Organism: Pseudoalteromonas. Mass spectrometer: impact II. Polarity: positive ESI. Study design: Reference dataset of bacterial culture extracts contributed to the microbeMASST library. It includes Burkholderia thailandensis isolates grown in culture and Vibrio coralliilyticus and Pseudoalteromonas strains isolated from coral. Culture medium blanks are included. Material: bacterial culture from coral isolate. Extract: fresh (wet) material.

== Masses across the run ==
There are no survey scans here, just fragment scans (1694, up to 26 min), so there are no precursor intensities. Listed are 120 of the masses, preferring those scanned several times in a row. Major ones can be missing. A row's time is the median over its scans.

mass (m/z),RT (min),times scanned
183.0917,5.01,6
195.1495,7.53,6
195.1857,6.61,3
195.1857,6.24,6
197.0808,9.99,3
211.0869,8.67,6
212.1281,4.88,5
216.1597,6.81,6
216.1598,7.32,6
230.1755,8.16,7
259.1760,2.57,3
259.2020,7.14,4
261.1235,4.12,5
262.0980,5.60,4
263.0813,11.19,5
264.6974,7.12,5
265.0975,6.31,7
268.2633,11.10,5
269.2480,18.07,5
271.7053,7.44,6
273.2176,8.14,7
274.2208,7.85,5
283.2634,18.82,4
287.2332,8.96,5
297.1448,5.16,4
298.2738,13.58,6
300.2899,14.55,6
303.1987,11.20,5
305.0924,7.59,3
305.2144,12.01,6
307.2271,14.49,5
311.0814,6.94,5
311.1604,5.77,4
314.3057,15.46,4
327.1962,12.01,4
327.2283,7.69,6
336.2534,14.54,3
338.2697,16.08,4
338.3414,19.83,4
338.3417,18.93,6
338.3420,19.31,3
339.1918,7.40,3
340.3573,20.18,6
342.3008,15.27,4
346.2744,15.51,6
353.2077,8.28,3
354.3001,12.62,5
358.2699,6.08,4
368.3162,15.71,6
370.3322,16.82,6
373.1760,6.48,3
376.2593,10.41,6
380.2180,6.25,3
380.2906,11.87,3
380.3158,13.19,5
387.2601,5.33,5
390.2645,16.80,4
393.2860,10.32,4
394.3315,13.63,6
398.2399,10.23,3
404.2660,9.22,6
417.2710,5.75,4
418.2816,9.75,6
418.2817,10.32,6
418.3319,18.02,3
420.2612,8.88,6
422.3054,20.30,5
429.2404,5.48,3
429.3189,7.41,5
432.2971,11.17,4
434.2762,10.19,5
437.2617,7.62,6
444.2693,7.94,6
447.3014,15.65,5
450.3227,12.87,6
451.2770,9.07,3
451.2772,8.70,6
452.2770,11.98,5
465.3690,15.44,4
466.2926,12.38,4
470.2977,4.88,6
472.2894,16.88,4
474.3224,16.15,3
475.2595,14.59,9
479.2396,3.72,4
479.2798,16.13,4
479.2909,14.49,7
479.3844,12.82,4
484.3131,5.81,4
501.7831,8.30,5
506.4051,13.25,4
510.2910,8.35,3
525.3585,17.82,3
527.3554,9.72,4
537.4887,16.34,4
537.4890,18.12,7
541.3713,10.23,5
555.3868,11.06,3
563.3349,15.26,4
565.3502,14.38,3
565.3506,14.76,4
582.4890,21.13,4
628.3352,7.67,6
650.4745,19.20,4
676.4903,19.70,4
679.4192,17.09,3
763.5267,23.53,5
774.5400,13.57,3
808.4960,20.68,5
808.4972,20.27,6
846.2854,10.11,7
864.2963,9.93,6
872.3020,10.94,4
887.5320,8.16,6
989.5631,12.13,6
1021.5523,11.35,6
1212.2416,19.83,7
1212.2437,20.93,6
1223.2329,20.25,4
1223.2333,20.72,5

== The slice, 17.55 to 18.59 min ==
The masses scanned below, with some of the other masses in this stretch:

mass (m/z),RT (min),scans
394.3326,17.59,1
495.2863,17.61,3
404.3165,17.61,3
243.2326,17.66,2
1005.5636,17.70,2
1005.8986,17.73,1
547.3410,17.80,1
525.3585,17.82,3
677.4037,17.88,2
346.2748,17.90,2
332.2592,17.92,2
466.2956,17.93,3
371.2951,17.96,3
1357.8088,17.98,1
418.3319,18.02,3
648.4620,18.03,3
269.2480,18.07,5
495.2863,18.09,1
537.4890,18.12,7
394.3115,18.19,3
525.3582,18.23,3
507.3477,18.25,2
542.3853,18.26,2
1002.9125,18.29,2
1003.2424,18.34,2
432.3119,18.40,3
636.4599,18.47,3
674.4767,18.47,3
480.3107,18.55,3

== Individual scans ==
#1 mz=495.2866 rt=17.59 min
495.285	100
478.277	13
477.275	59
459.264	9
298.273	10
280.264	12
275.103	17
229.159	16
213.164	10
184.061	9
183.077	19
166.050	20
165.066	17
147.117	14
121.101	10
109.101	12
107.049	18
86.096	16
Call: Ion C29H39N2O5+, likely [M+H]+ of C29H38N2O5; structure open. Confidence 0.90.
Peak formulas, by exact mass: 86.096 C5H12N+ | 107.049 C7H7O+ | 109.101 C8H13+ | 121.101 C9H13+ | 147.117 C11H15+ | 165.066 C8H9N2O2+ | 166.050 C8H8NO3+ | 183.077 C8H11N2O3+ | 184.061 C8H10NO4+ | 213.164 C16H21+ | 229.159 C16H21O+ | 275.103 C14H15N2O4+ | 459.264 C29H35N2O3+ (loss of 2 H2O) | 477.275 C29H37N2O4+ (loss of H2O) | 495.285 C29H39N2O5+ precursor
Candidates for C29H38N2O5 [M+H]+, with the chance of each: Ikarugamycin epoxide, CCC1C(C)CC2C3CC4C=CC(O)=C5C(=O)NC(CCCNC(=O)C=CCC4C3C3OC3C12)C5=O (0.09) | Xanthobaccin C, CCC1CC2CC3C4CC=CC(=O)NCCCC5NC(=O)C(=C5O)C(=O)C=CC4CC(=O)C3C2C1C (0.09) | not listed (0.82)

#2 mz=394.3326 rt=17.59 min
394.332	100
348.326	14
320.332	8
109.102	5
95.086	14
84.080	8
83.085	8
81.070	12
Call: Composition C24H44NO3+; not identified further. Confidence 0.99.
Peak formulas, by exact mass: 81.070 C6H9+ | 83.085 C6H11+ | 84.080 C5H10N+ | 95.086 C7H11+ | 109.102 C8H13+ | 320.332 C22H42N+ (loss of C2H2O3) | 348.326 C23H42NO+ (loss of CH2O2) | 394.332 C24H44NO3+ precursor

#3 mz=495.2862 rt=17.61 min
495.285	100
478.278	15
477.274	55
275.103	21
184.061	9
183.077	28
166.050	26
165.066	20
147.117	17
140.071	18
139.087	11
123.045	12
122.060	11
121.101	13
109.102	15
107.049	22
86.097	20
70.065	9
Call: Ion C29H39N2O5+, likely [M+H]+ of C29H38N2O5; structure open. Confidence 0.90.
Peak formulas, by exact mass: 70.065 C4H8N+ | 86.097 C5H12N+ | 107.049 C7H7O+ | 109.102 C8H13+ | 121.101 C9H13+ | 122.060 C7H8NO+ | 123.045 C7H7O2+ | 139.087 C7H11N2O+ | 140.071 C7H10NO2+ | 147.117 C11H15+ | 165.066 C8H9N2O2+ | 166.050 C8H8NO3+ | 184.061 C8H10NO4+ | 275.103 C14H15N2O4+ | 477.274 C29H37N2O4+ (loss of H2O) | 495.285 C29H39N2O5+ precursor
Candidates for C29H38N2O5 [M+H]+, with the chance of each: Ikarugamycin epoxide, CCC1C(C)CC2C3CC4C=CC(O)=C5C(=O)NC(CCCNC(=O)C=CCC4C3C3OC3C12)C5=O (0.09) | Xanthobaccin C, CCC1CC2CC3C4CC=CC(=O)NCCCC5NC(=O)C(=C5O)C(=O)C=CC4CC(=O)C3C2C1C (0.09) | not listed (0.82)

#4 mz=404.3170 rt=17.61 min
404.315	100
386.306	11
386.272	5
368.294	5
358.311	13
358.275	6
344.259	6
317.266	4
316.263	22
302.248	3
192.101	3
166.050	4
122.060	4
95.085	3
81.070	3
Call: Composition C25H42NO3+; not identified further. Confidence 1.00.
Peak formulas, by exact mass: 81.070 C6H9+ | 95.085 C7H11+ | 122.060 C7H8NO+ | 166.050 C8H8NO3+ | 192.101 C11H14NO2+ | 302.248 C20H32NO+ | 316.263 C21H34NO+ (loss of C4H8O2) | 344.259 C22H34NO2+ (loss of C3H8O) | 358.275 C23H36NO2+ (loss of C2H6O) | 358.311 C24H40NO+ (loss of CH2O2) | 368.294 C25H38NO+ (loss of 2 H2O) | 386.306 C25H40NO2+ (loss of H2O) | 404.315 C25H42NO3+ precursor

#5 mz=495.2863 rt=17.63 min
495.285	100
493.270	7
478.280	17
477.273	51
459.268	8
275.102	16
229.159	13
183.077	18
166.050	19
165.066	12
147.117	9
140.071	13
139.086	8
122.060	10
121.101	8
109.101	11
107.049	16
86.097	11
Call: Ion C29H39N2O5+, likely [M+H]+ of C29H38N2O5; structure open. Confidence 0.90.
Peak formulas, by exact mass: 86.097 C5H12N+ | 107.049 C7H7O+ | 109.101 C8H13+ | 121.101 C9H13+ | 122.060 C7H8NO+ | 139.086 C7H11N2O+ | 140.071 C7H10NO2+ | 147.117 C11H15+ | 165.066 C8H9N2O2+ | 166.050 C8H8NO3+ | 183.077 C8H11N2O3+ | 229.159 C16H21O+ | 275.102 C14H15N2O4+ | 477.273 C29H37N2O4+ (loss of H2O) | 495.285 C29H39N2O5+ precursor
Candidates for C29H38N2O5 [M+H]+, with the chance of each: Ikarugamycin epoxide, CCC1C(C)CC2C3CC4C=CC(O)=C5C(=O)NC(CCCNC(=O)C=CCC4C3C3OC3C12)C5=O (0.09) | Xanthobaccin C, CCC1CC2CC3C4CC=CC(=O)NCCCC5NC(=O)C(=C5O)C(=O)C=CC4CC(=O)C3C2C1C (0.09) | not listed (0.82)

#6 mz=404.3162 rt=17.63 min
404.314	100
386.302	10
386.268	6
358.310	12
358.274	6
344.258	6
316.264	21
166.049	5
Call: Ion C25H42NO3+, likely [M+H]+ of C25H41NO3; structure open. Confidence 0.97.
Peak formulas, by exact mass: 166.049 C8H8NO3+ | 316.264 C21H34NO+ (loss of C4H8O2) | 344.258 C22H34NO2+ (loss of C3H8O) | 358.274 C23H36NO2+ (loss of C2H6O) | 358.310 C24H40NO+ (loss of CH2O2) | 404.314 C25H42NO3+ precursor
Candidates for C25H41NO3 [M+H]+, with the chance of each: CCCCCCCCC=CCCCCCCCCNc1cc(C(=O)O)ccc1O (0.49) | CCCCCCCCC=CCCCCCCCCNc1c(O)cccc1C(=O)O (0.11) | PABA-C18:0, CCCCCCCCCCCCCCCCCC(=O)Nc1ccc(C(=O)O)cc1 (0.05) | not listed (0.35)

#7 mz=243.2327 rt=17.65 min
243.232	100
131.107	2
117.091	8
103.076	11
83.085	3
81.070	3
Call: [M+H]+ of C15H30O2; a weak lead is Methyl tetradecanoate, CCCCCCCCCCCCCC(=O)OC or something close to it. Confidence 0.60.
Peak formulas, by exact mass: 81.070 C6H9+ | 83.085 C6H11+ | 103.076 C5H11O2+ | 117.091 C6H13O2+ | 131.107 C7H15O2+ | 243.232 C15H31O2+ precursor

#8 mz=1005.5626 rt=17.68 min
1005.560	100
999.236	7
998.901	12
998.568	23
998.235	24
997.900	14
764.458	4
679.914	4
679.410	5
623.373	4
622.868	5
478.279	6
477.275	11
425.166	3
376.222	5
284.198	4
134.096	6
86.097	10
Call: By mass alone: 134.096 C9H12N+, 86.097 C5H12N+. Possible markers: 86.097 (leucine or isoleucine immonium). No confident formula. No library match.

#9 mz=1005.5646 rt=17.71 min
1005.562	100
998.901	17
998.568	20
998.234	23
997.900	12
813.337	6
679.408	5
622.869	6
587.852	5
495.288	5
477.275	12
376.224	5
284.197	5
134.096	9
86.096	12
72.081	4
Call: By mass alone: 134.096 C9H12N+, 86.096 C5H12N+, 72.081 C4H10N+. Possible markers: 86.096 (leucine or isoleucine immonium). No confident formula. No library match.

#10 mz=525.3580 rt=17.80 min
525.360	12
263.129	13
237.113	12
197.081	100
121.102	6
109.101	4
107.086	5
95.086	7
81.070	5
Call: Best ion formula, uncertain: C33H49O5+. This ion alone may not settle the call. Confidence 0.59.
Peak formulas, by exact mass: 81.070 C6H9+ | 95.086 C7H11+ | 107.086 C8H11+ | 109.101 C8H13+ | 121.102 C9H13+ | 197.081 C10H13O4+ | 237.113 C13H17O4+ | 263.129 C15H19O4+ | 525.360 C33H49O5+ precursor

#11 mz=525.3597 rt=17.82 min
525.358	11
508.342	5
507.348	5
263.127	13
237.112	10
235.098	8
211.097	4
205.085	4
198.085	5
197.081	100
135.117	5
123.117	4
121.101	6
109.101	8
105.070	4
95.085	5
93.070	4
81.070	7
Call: Tentative formulas, best first: C33H49O5+, score 0.65. Under C33H49O5+: peaks explained: 507.348 C33H47O4+, 263.127 C15H19O4+, 237.112 C13H17O4+, 235.098 C13H15O4+, 197.081 C10H13O4+, 135.117 C10H15+, 123.117 C9H15+, 121.101 C9H13+, 109.101 C8H13+, 95.085 C7H11+, 93.070 C7H9+, 81.070 C6H9+. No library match.

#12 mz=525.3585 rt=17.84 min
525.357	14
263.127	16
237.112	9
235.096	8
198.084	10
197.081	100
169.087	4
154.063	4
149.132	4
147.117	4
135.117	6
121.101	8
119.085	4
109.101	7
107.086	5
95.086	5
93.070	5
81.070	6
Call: Best ion formula, uncertain: C33H49O5+. This ion alone may not settle the call. Confidence 0.60.
Peak formulas, by exact mass: 81.070 C6H9+ | 93.070 C7H9+ | 95.086 C7H11+ | 107.086 C8H11+ | 109.101 C8H13+ | 119.085 C9H11+ | 121.101 C9H13+ | 135.117 C10H15+ | 149.132 C11H17+ | 197.081 C10H13O4+ | 235.096 C13H15O4+ | 237.112 C13H17O4+ | 263.127 C15H19O4+ | 525.357 C33H49O5+ precursor

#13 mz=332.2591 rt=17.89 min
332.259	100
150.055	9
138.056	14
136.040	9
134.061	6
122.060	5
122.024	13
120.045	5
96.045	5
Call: Best ion formula, uncertain: C21H34NO2+. Confidence 0.73.
Peak formulas, by exact mass: 96.045 C5H6NO+ | 120.045 C7H6NO+ | 122.024 C6H4NO2+ | 122.060 C7H8NO+ | 136.040 C7H6NO2+ | 150.055 C8H8NO2+ | 332.259 C21H34NO2+ precursor

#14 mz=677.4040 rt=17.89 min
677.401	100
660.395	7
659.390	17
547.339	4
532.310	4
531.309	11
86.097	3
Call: By mass alone: 86.097 C5H12N+. Possible markers: 86.097 (leucine or isoleucine immonium). Tentative formulas, best first: C36H57N2O10+, score 0.09. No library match.

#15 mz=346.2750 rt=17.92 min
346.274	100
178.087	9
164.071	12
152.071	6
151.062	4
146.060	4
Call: Composition C22H36NO2+; not identified further. Confidence 0.99.
Peak formulas, by exact mass: 146.060 C9H8NO+ | 151.062 C8H9NO2+• | 152.071 C8H10NO2+ | 164.071 C9H10NO2+ | 178.087 C10H12NO2+ | 346.274 C22H36NO2+ precursor

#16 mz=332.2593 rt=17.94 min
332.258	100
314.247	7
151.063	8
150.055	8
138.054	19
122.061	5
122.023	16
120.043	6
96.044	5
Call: Best ion formula, uncertain: C21H34NO2+. Confidence 0.73.
Peak formulas, by exact mass: 96.044 C5H6NO+ | 122.023 C6H4NO2+ | 138.054 C7H8NO2+ | 150.055 C8H8NO2+ | 151.063 C8H9NO2+• | 314.247 C21H32NO+ (loss of H2O) | 332.258 C21H34NO2+ precursor

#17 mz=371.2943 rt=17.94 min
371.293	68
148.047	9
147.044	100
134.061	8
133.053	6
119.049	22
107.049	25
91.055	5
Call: [M+H-H2O]+ of C25H40O3; a weak lead is 3-(4-hexadecoxyphenyl)prop-2-enoic acid, CCCCCCCCCCCCCCCCOc1ccc(C=CC(=O)O)cc1 or something close to it. Confidence 0.60.
Peak formulas, by exact mass: 91.055 C7H7+ | 107.049 C7H7O+ | 119.049 C8H7O+ | 147.044 C9H7O2+ | 371.293 C25H39O2+ precursor

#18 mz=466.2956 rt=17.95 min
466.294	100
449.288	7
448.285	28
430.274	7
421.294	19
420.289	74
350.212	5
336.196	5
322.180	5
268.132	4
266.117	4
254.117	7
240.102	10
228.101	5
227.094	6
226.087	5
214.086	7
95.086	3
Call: Composition C29H40NO4+; not identified further. Confidence 1.00.
Peak formulas, by exact mass: 95.086 C7H11+ | 214.086 C13H12NO2+ | 226.087 C14H12NO2+ | 228.101 C14H14NO2+ | 240.102 C15H14NO2+ | 254.117 C16H16NO2+ | 266.117 C17H16NO2+ | 322.180 C21H24NO2+ | 336.196 C22H26NO2+ | 350.212 C23H28NO2+ | 420.289 C28H38NO2+ (loss of CH2O2) | 430.274 C29H36NO2+ (loss of 2 H2O) | 448.285 C29H38NO3+ (loss of H2O) | 466.294 C29H40NO4+ precursor

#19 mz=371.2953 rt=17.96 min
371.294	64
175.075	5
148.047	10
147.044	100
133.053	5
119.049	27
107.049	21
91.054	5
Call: [M+H-H2O]+ of C25H40O3; a weak lead is 3-(4-hexadecoxyphenyl)prop-2-enoic acid, CCCCCCCCCCCCCCCCOc1ccc(C=CC(=O)O)cc1 or something close to it. Confidence 0.60.
Peak formulas, by exact mass: 91.054 C7H7+ | 107.049 C7H7O+ | 119.049 C8H7O+ | 147.044 C9H7O2+ | 175.075 C11H11O2+ | 371.294 C25H39O2+ precursor

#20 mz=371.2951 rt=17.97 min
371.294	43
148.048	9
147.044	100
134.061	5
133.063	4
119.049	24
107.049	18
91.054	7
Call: Best ion formula, uncertain: C25H39O2+. Confidence 0.82.
Peak formulas, by exact mass: 91.054 C7H7+ | 107.049 C7H7O+ | 119.049 C8H7O+ | 147.044 C9H7O2+ | 371.294 C25H39O2+ precursor

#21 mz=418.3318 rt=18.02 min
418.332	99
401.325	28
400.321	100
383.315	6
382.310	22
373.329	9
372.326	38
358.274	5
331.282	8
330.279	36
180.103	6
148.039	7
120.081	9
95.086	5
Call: Ion C26H44NO3+, likely [M+H]+ of C26H43NO3; structure open. Confidence 0.82.
Peak formulas, by exact mass: 95.086 C7H11+ | 120.081 C8H10N+ | 148.039 C8H6NO2+ | 180.103 C10H14NO2+ | 330.279 C22H36NO+ (loss of C4H8O2) | 358.274 C23H36NO2+ (loss of C3H8O) | 372.326 C25H42NO+ (loss of CH2O2) | 382.310 C26H40NO+ (loss of 2 H2O) | 400.321 C26H42NO2+ (loss of H2O) | 418.332 C26H44NO3+ precursor

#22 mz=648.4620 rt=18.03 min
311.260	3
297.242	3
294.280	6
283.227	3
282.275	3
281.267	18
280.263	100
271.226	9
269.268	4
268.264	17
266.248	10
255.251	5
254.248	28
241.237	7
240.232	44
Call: Ion C34H67NO8P+, likely [M+H]+ of C34H66NO8P; structure open. Confidence 0.94.
Peak formulas, by exact mass: 240.232 C15H30NO+ | 254.248 C16H32NO+ | 266.248 C17H32NO+ | 268.264 C17H34NO+ | 271.226 C16H31O3+ | 280.263 C18H34NO+ | 294.280 C19H36NO+
Candidates for C34H66NO8P [M+H]+, with the chance of each: CCCCCCC=CCCCCCCCC(=O)NCCOP(=O)(O)OCC(O)COC(=O)CCCCCCCCCCCC (0.18) | CCCCCCC=CCCCCCCCC(=O)OCC(O)COP(=O)(O)OCCNC(=O)CCCCCCCCCCCC (0.09) | CCCCCC=CCCCCCCCC(=O)OCC(O)COP(=O)(O)OCCNC(=O)CCCCCCCCCCCCC (0.04) | not listed (0.69)

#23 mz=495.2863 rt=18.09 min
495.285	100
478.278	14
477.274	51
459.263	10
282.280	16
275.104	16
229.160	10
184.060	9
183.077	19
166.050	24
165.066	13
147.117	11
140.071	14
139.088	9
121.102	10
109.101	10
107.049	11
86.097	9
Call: Ion C29H39N2O5+, likely [M+H]+ of C29H38N2O5; structure open. Confidence 0.89.
Peak formulas, by exact mass: 86.097 C5H12N+ | 107.049 C7H7O+ | 109.101 C8H13+ | 121.102 C9H13+ | 140.071 C7H10NO2+ | 147.117 C11H15+ | 165.066 C8H9N2O2+ | 166.050 C8H8NO3+ | 183.077 C8H11N2O3+ | 184.060 C8H10NO4+ | 275.104 C14H15N2O4+ | 459.263 C29H35N2O3+ (loss of 2 H2O) | 477.274 C29H37N2O4+ (loss of H2O) | 495.285 C29H39N2O5+ precursor
Candidates for C29H38N2O5 [M+H]+, with the chance of each: Ikarugamycin epoxide, CCC1C(C)CC2C3CC4C=CC(O)=C5C(=O)NC(CCCNC(=O)C=CCC4C3C3OC3C12)C5=O (0.08) | Xanthobaccin C, CCC1CC2CC3C4CC=CC(=O)NCCCC5NC(=O)C(=C5O)C(=O)C=CC4CC(=O)C3C2C1C (0.08) | not listed (0.84)

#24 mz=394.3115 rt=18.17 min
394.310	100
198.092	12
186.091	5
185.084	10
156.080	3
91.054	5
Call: Best ion formula, uncertain: C27H40NO+. Confidence 0.63.
Peak formulas, by exact mass: 91.054 C7H7+ | 185.084 C12H11NO+• | 186.091 C12H12NO+ | 198.092 C13H12NO+ | 394.310 C27H40NO+ precursor

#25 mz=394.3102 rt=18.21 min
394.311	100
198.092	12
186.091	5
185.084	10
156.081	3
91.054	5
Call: Best ion formula, uncertain: C27H40NO+. Confidence 0.63.
Peak formulas, by exact mass: 91.054 C7H7+ | 156.081 C11H10N+ | 185.084 C12H11NO+• | 186.091 C12H12NO+ | 198.092 C13H12NO+ | 394.311 C27H40NO+ precursor

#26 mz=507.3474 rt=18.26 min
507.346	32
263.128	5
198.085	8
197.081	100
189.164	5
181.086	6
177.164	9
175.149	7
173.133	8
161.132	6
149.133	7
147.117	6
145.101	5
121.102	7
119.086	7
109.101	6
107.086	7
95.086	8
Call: Level 4: C33H47O4+.
Peak formulas, by exact mass: 95.086 C7H11+ | 107.086 C8H11+ | 109.101 C8H13+ | 119.086 C9H11+ | 121.102 C9H13+ | 145.101 C11H13+ | 147.117 C11H15+ | 149.133 C11H17+ | 161.132 C12H17+ | 173.133 C13H17+ | 175.149 C13H19+ | 177.164 C13H21+ | 181.086 C10H13O3+ | 189.164 C14H21+ | 197.081 C10H13O4+ | 263.128 C15H19O4+ | 507.346 C33H47O4+ precursor

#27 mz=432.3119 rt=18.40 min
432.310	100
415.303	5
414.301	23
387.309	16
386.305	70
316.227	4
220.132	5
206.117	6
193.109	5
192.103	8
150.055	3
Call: Composition C26H42NO4+; not identified further. Confidence 0.99.
Peak formulas, by exact mass: 150.055 C8H8NO2+ | 206.117 C12H16NO2+ | 316.227 C20H30NO2+ | 386.305 C25H40NO2+ (loss of CH2O2) | 414.301 C26H40NO3+ (loss of H2O) | 432.310 C26H42NO4+ precursor

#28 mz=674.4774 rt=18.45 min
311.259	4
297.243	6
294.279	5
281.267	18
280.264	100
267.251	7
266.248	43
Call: Composition C36H69NO8P+; not identified further. Confidence 0.97. Likely class: Glycerophospholipids.
Peak formulas, by exact mass: 266.248 C17H32NO+ | 280.264 C18H34NO+ | 294.279 C19H36NO+ | 297.243 C18H33O3+

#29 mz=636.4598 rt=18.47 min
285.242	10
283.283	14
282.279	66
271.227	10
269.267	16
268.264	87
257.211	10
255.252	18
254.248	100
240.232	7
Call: Composition C33H67NO8P+; not identified further. Confidence 0.98.
Peak formulas, by exact mass: 240.232 C15H30NO+ | 254.248 C16H32NO+ | 257.211 C15H29O3+ | 268.264 C17H34NO+ | 271.227 C16H31O3+ | 282.279 C18H36NO+ | 285.242 C17H33O3+

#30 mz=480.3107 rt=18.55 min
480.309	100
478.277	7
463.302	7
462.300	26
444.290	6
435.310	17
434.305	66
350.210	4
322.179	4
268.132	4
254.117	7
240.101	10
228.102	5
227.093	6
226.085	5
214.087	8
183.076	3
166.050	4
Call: Composition C30H42NO4+; not identified further. Confidence 0.96.
Peak formulas, by exact mass: 166.050 C8H8NO3+ | 214.087 C13H12NO2+ | 226.085 C14H12NO2+ | 228.102 C14H14NO2+ | 240.101 C15H14NO2+ | 254.117 C16H16NO2+ | 268.132 C17H18NO2+ | 322.179 C21H24NO2+ | 350.210 C23H28NO2+ | 434.305 C29H40NO2+ (loss of CH2O2) | 444.290 C30H38NO2+ (loss of 2 H2O) | 462.300 C30H40NO3+ (loss of H2O) | 480.309 C30H42NO4+ precursor

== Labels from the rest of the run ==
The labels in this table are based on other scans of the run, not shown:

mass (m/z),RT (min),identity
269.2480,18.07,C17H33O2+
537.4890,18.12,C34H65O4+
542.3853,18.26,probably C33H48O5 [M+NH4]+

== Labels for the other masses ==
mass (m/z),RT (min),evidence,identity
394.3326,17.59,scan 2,C24H44NO3+
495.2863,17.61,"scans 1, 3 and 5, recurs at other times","probably C29H38N2O5 [M+H]+ (perhaps background, or a peak's tail)"
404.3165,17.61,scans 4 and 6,probably C25H41NO3 [M+H]+
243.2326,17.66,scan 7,"tentatively Methyl tetradecanoate or an isomer, C15H30O2 [M+H]+"
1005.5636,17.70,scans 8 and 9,unknown
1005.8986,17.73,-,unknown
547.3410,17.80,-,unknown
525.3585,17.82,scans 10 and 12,tentatively C33H49O5+
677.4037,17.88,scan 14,unknown
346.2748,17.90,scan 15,C22H36NO2+
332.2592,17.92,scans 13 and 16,tentatively C21H34NO2+
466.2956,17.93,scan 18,C29H40NO4+
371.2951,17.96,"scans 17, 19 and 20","tentatively 3-(4-hexadecoxyphenyl)prop-2-enoic acid or an isomer, C25H40O3 [M+H-H2O]+"
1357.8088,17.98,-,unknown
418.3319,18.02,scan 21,probably C26H43NO3 [M+H]+
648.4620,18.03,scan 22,probably C34H66NO8P [M+H]+
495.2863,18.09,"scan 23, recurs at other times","probably C29H38N2O5 [M+H]+ (perhaps background, or a peak's tail)"
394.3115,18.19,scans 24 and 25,tentatively C27H40NO+
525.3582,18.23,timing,probably [M+H]+ of the molecule that gives 542.3853 (C33H48O5)
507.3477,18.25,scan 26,C33H47O4+
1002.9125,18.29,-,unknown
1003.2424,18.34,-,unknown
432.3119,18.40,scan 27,C26H42NO4+
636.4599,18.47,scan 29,C33H67NO8P+
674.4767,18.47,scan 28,C36H69NO8P+
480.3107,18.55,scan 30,C30H42NO4+

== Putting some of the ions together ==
- At 18.26 min, 2 masses probably come from one molecule, C33H48O5: 542.3853 [M+NH4]+ and 525.3582 [M+H]+.